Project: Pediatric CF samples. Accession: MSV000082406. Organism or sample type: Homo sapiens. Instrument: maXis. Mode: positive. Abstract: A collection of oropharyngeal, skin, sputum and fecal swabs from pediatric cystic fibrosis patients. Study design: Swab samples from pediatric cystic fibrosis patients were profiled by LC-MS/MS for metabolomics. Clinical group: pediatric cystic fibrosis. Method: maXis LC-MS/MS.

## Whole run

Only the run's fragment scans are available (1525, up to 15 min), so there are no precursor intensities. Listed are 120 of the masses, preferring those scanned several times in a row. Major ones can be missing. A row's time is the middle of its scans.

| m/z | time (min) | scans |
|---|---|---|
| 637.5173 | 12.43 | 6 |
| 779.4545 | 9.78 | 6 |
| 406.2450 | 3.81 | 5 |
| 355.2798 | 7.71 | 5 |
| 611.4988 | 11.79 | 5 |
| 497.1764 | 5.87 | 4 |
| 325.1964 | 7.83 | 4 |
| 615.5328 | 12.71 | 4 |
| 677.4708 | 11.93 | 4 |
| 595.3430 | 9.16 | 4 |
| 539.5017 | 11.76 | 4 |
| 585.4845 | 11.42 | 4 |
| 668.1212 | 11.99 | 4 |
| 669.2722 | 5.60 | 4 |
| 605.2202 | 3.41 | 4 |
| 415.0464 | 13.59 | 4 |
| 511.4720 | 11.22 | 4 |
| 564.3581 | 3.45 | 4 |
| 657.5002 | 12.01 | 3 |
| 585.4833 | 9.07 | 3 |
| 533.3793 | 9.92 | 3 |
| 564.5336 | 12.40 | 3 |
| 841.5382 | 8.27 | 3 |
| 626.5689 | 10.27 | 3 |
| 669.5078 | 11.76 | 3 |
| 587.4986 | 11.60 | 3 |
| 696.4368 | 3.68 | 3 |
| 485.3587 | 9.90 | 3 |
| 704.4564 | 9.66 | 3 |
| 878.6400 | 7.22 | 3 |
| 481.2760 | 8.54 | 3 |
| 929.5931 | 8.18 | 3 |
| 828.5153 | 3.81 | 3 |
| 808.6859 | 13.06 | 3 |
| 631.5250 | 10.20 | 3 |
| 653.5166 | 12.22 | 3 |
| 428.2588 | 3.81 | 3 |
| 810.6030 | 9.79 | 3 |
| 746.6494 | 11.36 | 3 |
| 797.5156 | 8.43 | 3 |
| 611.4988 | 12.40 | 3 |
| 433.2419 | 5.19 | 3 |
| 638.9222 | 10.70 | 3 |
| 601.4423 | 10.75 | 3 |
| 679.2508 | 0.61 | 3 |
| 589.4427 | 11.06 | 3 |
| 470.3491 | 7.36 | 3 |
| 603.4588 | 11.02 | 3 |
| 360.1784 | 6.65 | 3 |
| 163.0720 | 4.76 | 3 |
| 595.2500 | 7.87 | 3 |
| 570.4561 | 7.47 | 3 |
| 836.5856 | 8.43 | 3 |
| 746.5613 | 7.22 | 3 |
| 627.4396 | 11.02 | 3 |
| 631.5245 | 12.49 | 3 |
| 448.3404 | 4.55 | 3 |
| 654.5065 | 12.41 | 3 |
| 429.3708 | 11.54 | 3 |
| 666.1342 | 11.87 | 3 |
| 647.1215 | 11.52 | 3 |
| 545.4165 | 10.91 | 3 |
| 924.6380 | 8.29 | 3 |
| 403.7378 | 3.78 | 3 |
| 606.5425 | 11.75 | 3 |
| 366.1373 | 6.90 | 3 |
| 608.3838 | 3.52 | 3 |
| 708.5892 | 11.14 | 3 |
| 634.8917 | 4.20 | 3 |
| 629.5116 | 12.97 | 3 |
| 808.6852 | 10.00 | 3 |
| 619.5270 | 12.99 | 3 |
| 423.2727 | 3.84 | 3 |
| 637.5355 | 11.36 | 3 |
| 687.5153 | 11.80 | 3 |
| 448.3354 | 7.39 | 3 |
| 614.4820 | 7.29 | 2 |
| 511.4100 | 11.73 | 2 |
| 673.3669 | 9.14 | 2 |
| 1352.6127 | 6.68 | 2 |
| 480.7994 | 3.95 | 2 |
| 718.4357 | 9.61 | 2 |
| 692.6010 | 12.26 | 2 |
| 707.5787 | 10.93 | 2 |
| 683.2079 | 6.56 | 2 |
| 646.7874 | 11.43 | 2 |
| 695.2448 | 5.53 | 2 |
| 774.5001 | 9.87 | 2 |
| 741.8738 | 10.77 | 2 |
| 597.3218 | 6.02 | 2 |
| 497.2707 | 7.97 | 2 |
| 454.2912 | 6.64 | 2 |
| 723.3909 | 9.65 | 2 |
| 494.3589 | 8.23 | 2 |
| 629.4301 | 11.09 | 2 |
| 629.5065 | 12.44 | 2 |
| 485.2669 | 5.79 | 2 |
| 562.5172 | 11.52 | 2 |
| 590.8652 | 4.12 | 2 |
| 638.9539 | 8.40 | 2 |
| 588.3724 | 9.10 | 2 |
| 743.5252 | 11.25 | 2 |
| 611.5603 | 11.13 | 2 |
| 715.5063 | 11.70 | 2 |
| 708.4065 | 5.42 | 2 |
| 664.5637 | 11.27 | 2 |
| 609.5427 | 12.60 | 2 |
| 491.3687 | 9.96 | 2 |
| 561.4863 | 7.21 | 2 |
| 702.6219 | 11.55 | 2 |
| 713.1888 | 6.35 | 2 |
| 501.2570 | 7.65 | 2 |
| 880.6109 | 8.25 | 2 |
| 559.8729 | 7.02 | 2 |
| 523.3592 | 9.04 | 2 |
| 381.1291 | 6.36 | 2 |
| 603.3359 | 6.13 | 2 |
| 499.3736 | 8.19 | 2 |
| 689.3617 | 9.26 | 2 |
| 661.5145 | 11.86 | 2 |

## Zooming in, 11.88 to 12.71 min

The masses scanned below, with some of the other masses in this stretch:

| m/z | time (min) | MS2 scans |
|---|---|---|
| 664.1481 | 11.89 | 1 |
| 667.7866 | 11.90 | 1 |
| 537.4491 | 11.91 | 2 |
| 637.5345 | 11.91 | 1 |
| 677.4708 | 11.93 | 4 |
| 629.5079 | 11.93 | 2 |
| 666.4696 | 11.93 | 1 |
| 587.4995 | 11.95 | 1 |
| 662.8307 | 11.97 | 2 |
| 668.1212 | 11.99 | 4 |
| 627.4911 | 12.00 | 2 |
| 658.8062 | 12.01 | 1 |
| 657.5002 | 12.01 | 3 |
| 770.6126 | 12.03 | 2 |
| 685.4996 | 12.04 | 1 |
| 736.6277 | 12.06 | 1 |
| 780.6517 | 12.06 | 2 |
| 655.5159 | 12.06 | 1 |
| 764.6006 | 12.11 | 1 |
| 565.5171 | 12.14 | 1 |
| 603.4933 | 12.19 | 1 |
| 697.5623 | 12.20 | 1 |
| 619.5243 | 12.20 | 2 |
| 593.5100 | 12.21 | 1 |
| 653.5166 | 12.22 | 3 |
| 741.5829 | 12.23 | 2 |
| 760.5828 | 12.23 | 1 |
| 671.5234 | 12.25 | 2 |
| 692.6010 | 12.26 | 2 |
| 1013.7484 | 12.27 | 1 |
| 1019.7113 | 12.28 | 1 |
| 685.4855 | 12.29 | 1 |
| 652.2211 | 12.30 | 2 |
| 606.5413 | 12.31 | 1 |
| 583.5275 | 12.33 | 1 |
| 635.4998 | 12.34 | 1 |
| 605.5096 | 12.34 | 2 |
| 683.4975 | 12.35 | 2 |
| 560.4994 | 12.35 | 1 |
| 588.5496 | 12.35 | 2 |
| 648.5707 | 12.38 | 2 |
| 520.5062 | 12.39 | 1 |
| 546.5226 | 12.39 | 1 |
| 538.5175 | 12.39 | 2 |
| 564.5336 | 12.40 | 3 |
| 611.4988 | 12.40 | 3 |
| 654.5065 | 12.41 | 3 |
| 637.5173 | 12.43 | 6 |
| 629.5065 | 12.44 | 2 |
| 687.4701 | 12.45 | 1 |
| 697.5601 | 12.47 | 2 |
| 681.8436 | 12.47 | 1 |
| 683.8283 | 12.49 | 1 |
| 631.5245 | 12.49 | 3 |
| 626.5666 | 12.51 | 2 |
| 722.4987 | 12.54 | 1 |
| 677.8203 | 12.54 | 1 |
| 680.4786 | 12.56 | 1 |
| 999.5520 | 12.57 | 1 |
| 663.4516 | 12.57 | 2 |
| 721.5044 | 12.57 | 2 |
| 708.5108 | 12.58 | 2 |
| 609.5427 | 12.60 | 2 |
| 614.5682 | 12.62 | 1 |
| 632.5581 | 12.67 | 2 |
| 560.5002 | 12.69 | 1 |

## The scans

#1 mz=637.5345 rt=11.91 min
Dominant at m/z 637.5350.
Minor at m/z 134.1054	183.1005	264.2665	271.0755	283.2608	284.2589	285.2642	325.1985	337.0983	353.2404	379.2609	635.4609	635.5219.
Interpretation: Best ion formula, uncertain: C39H73O6+. A better scan would help confirm this.

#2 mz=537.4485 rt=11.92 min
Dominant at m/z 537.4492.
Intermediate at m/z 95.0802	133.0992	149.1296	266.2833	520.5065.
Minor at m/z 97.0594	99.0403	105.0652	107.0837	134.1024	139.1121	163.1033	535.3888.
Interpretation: Best ion formula, uncertain: C31H62NaO5+. Another ion of the same compound would help confirm this.

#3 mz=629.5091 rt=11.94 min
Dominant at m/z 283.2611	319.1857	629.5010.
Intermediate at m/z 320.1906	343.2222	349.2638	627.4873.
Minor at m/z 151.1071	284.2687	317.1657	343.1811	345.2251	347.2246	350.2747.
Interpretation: Best ion formula, uncertain: C38H70NaO5+. Another ion of the same compound would help confirm this.
Annotated peaks: 283.2611 = C18H35O2+; 319.1857 = C17H28NaO4+; 343.2222 = C20H32NaO3+

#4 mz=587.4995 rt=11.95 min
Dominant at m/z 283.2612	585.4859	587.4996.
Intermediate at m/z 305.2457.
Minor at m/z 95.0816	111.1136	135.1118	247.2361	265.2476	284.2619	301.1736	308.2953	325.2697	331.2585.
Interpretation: Best ion formula, uncertain: C36H68NaO4+.
Annotated peaks: 283.2612 = C18H35O2+; 325.2697 = C18H38NaO3+; 331.2585 = C20H36NaO2+; 587.4996 = C36H68NaO4+ (precursor)

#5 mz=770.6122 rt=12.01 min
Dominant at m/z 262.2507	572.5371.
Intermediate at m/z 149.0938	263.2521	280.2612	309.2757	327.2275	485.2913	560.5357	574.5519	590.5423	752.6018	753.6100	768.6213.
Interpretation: Composition C44H84NO9+; not identified further.

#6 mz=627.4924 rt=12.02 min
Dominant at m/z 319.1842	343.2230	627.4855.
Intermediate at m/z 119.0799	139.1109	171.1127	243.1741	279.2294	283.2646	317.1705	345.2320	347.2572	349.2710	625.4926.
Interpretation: Not annotated.

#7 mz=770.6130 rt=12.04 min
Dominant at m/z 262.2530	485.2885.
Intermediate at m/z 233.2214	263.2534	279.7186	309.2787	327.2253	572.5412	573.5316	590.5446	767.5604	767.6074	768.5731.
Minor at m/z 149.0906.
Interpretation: Best ion formula, uncertain: C44H84NO9+.

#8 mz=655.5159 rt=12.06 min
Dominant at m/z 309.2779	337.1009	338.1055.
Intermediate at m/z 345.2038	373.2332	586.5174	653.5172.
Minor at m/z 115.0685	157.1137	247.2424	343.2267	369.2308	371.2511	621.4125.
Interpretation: Unassigned.

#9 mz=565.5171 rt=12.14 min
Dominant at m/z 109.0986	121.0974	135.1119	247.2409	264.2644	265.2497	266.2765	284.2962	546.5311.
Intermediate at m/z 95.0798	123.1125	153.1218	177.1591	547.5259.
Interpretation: Best ion formula, uncertain: C36H69O4+. Some main peaks are unassigned, so the spectrum may be mixed.

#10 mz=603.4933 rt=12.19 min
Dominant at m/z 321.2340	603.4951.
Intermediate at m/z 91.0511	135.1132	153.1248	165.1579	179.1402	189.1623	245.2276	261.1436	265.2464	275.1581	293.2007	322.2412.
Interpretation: Best ion formula, uncertain: C36H68NaO5+. Another ion of the same compound would help confirm this.

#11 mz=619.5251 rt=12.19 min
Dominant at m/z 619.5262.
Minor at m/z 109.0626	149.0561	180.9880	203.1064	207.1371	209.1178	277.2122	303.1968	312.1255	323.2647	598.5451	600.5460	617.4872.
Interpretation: Best ion formula, uncertain: C39H71O5+. A better scan would help confirm this.

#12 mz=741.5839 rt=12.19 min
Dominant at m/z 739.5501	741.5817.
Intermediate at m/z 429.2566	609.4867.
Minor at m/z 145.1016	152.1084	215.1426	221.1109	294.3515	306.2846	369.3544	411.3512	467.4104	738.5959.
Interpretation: Fragments with one fitting formula: 145.1016 C11H13+.

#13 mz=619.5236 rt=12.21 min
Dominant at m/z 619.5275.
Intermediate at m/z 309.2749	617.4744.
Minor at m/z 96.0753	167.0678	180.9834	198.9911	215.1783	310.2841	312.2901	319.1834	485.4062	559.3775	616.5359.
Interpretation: Best ion formula, uncertain: C37H72NaO5+. Another ion of the same compound would help confirm this.

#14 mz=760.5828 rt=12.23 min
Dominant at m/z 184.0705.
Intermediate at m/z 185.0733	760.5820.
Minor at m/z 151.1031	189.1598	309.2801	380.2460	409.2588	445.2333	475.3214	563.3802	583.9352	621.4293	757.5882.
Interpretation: Composition C42H83NO8P+; not identified further.

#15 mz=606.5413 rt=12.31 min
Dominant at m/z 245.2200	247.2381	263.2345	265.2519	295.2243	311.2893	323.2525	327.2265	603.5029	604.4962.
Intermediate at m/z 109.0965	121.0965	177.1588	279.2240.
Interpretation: Best ion formula, uncertain: C38H72NO4+. Another ion of the same compound would help confirm this.

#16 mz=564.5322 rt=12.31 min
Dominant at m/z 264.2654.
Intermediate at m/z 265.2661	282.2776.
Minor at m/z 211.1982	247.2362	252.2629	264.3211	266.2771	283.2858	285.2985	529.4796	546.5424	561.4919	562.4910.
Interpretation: Best ion formula, uncertain: C36H70NO3+. A better scan would help confirm this. Some main peaks are unassigned, so the spectrum may be mixed.

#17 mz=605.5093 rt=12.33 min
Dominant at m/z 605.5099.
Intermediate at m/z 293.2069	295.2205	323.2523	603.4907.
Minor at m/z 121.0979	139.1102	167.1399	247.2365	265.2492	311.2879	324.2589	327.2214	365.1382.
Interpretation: Best ion formula, uncertain: C36H70NaO5+. Another ion of the same compound would help confirm this.

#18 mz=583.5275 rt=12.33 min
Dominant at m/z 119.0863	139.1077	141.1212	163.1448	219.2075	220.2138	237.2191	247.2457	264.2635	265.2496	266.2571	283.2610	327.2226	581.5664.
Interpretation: Best ion formula, uncertain: C36H71O5+. Some main peaks are unassigned, so the spectrum may be mixed.

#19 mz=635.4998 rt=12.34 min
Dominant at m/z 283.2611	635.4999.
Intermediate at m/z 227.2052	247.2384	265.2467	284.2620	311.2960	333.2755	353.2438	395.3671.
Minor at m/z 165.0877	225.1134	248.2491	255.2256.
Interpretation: Best ion formula, uncertain: C40H68NaO4+. A better scan would help confirm this.
Annotated peaks: 165.0877 = C8H14NaO2+; 283.2611 = C18H35O2+; 333.2755 = C20H38NaO2+; 353.2438 = C22H34NaO2+; 395.3671 = C29H47+; 635.4999 = C40H68NaO4+ (precursor)

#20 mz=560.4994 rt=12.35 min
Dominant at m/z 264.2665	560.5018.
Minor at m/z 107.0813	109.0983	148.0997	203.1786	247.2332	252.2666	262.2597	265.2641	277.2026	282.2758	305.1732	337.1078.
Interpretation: Probably Cer 34:1;O2, C34H67NO3, as [M+Na]+. Another ion of the same compound would help confirm this.
Annotated peaks: 252.2666 = C17H34N+; 560.5018 = C34H67NNaO3+ (precursor)

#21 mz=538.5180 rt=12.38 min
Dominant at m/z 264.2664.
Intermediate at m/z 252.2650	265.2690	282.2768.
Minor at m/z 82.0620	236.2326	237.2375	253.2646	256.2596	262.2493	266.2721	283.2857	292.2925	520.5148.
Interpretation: Appears at about the same time as scan 20, and together they fit one molecule, C34H67NO3, as [M+Na]+ there and [M+H]+ here. Cer 18:1;O2/16:0, C34H67NO3, [M+H]+; ceramide by its class-specific fragments.
Annotated peaks: 264.2664 = C18H34N+

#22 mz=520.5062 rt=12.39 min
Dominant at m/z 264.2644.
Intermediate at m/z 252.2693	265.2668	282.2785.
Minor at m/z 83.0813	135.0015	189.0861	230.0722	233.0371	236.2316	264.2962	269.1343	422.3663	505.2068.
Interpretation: Appears at about the same time as scan 20, and the two masses fit one molecule, C34H67NO3, as [M+Na]+ there and [M+H-H2O]+ here. The ion is then C34H66NO2+.

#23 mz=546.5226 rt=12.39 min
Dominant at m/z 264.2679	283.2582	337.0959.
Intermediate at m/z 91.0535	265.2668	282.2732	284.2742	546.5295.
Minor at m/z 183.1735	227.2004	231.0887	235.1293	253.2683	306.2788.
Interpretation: Cer 18:1;O2/18:1, C36H69NO3, [M+H-H2O]+; ceramide by its class-specific fragments. Double-bond positions are not determined.
Annotated peaks: 91.0535 = C7H7+; 183.1735 = C12H23O+; 227.2004 = C14H27O2+; 264.2679 = C18H34N+; 306.2788 = C20H36NO+

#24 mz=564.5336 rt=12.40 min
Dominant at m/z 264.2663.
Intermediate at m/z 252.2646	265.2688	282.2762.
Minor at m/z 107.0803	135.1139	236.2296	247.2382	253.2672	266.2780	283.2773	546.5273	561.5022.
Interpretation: Comes out with scan 23, and the two masses fit one molecule, C36H69NO3, as [M+H-H2O]+ there and [M+H]+ here. The fragments point to ceramide: Cer 18:1;O2/18:1, C36H69NO3, [M+H]+. Double-bond positions are not determined.

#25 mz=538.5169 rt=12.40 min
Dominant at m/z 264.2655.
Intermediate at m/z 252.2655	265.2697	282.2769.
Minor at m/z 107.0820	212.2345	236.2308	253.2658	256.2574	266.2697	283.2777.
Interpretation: Appears at about the same time as scan 20, and together they fit one molecule, C34H67NO3, as [M+Na]+ there and [M+H]+ here. That would make the ion C34H68NO3+.

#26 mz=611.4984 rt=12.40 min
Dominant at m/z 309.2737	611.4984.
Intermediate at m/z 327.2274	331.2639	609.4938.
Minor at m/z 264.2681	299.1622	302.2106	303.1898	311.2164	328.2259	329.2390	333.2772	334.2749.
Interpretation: Best ion formula, uncertain: C38H68NaO4+. A better scan would help confirm this.

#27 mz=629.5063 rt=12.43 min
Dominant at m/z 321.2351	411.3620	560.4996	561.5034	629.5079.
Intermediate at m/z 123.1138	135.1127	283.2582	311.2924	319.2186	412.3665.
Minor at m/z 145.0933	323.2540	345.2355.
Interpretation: Best ion formula, uncertain: C38H70NaO5+. Another ion of the same compound would help confirm this.

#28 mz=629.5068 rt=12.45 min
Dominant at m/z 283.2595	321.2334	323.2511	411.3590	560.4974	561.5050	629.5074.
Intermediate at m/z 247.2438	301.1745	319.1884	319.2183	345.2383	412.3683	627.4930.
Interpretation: Unassigned.

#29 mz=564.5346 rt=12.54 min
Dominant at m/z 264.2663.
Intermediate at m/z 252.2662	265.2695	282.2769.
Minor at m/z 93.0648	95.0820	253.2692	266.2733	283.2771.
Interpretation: Comes out with scan 23, and together they fit one molecule, C36H69NO3, as [M+H-H2O]+ there and [M+H]+ here. ceramide; Cer 18:1;O2/18:1; C36H69NO3; [M+H]+. Double-bond positions are not determined.
Annotated peaks: 282.2769 = C18H36NO+

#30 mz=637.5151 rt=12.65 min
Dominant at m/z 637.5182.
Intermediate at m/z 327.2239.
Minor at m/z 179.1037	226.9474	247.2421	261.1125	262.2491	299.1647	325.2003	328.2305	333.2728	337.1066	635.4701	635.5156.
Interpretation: Best ion formula, uncertain: C40H70NaO4+. A better scan would help confirm this.

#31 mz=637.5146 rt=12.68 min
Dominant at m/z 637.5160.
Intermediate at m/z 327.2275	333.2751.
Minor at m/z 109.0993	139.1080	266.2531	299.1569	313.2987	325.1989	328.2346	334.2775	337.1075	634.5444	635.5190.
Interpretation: Ion C40H70NaO4+, likely [M+Na]+ of C40H70O4; structure open.
Annotated peaks: 139.1080 = C7H16NaO+; 327.2275 = C20H32NaO2+; 328.2346 = C20H33NaO2+•; 333.2751 = C20H38NaO2+; 637.5160 = C40H70NaO4+ (precursor)
Ranked candidates for C40H70O4 [M+Na]+: CCCCCC=CCC=CCC=CCC=CCCCC(=O)OC(CCCCCCCCCC)CCCCCCCCC(=O)O (0.06); CCCCCC=CCC=CCC=CCC=CCCCC(=O)OC(CCCCC)CCCCCCCCCCCCCC(=O)O (0.06); CCCCCC=CCC=CCC=CCC=CCCCC(=O)OC(CCCCCCCCC)CCCCCCCCCC(=O)O (0.05); CCCCCC=CCC=CCC=CCC=CCCCC(=O)OC(CCCCCCCC)CCCCCCCCCCC(=O)O (0.05); CCCCCC=CCC=CCC=CCC=CCCCC(=O)OC(CCCCCCCCCCC)CCCCCCCC(=O)O (0.04); something else (0.74)

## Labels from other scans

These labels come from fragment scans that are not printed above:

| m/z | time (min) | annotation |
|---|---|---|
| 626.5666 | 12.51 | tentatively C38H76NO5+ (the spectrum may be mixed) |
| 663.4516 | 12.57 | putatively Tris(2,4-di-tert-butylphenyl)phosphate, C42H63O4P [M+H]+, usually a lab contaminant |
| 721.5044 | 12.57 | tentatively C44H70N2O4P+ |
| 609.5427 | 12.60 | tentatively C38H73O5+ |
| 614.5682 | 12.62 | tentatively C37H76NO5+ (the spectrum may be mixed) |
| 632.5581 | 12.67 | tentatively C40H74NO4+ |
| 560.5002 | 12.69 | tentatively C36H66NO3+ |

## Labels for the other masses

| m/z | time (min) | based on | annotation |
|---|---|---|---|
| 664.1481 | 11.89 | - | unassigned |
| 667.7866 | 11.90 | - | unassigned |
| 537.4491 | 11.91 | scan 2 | tentatively C31H62NaO5+ |
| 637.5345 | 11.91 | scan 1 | tentatively C39H73O6+ |
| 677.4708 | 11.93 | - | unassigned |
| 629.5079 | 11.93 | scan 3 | tentatively C38H70NaO5+ |
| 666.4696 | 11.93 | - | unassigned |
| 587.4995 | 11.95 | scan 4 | tentatively C36H68NaO4+ |
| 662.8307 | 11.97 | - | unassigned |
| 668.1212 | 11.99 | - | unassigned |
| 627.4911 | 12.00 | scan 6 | unassigned |
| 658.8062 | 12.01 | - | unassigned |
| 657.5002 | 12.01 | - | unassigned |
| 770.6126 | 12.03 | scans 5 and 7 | probably C44H84NO9+ |
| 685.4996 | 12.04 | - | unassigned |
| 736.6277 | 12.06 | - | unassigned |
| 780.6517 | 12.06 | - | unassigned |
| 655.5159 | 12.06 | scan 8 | unassigned |
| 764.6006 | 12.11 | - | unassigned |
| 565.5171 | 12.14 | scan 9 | tentatively C36H69O4+ (the spectrum may be mixed) |
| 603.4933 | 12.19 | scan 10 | tentatively C36H68NaO5+ |
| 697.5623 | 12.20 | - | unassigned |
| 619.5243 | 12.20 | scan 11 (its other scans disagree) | tentatively C39H71O5+ |
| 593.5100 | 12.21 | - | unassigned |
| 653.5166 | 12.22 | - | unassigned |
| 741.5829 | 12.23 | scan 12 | unassigned |
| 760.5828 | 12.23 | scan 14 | probably C42H83NO8P+ |
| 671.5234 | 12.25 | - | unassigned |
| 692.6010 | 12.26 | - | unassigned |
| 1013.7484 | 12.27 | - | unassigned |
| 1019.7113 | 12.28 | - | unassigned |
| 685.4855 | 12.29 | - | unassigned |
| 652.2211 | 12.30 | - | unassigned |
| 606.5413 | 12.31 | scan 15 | tentatively C38H72NO4+ |
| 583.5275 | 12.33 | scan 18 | tentatively C36H71O5+ (the spectrum may be mixed) |
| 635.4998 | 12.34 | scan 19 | tentatively C40H68NaO4+ |
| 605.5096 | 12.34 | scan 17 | tentatively C36H70NaO5+ |
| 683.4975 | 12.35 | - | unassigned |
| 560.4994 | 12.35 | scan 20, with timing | probably [M+Na]+ of the molecule that gives 538.5175 (Cer 18:1;O2/16:0) |
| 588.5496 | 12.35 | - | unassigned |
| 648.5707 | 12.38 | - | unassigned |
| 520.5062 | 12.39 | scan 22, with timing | probably [M+H-H2O]+ of the molecule that gives 538.5175 (Cer 18:1;O2/16:0) |
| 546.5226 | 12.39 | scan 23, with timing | probably [M+H-H2O]+ of the molecule that gives 564.5336 (Cer 18:1;O2/18:1) |
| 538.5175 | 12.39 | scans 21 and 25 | Cer 18:1;O2/16:0, C34H67NO3 [M+H]+ |
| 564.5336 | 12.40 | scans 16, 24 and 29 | Cer 18:1;O2/18:1, C36H69NO3 [M+H]+ |
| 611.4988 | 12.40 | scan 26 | tentatively C38H68NaO4+ |
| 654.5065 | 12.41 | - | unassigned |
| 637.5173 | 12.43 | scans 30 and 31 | probably C40H70O4 [M+Na]+ |
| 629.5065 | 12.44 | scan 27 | tentatively C38H70NaO5+ |
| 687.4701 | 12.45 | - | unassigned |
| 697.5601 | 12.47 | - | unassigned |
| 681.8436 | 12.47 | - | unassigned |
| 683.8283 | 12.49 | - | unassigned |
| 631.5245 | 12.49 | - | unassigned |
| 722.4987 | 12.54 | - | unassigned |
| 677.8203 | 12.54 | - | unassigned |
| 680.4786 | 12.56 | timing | probably [M+NH4]+ of the molecule that gives 663.4516 (putatively Tris(2,4-di-tert-butylphenyl)phosphate), usually a lab contaminant |
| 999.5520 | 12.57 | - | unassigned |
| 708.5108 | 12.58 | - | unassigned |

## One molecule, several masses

- At 12.39 min, 3 masses probably come from one molecule, Cer 18:1;O2/16:0 (C34H67NO3): 538.5175 [M+H]+, 560.4994 [M+Na]+ and 520.5062 [M+H-H2O]+.
- At 12.40 min, 2 masses probably come from one molecule, Cer 18:1;O2/18:1 (C36H69NO3): 564.5336 [M+H]+ and 546.5226 [M+H-H2O]+.
- At 12.57 min, 2 masses probably come from one molecule, putatively Tris(2,4-di-tert-butylphenyl)phosphate (C42H63O4P), usually a lab contaminant: 663.4516 [M+H]+ and 680.4786 [M+NH4]+.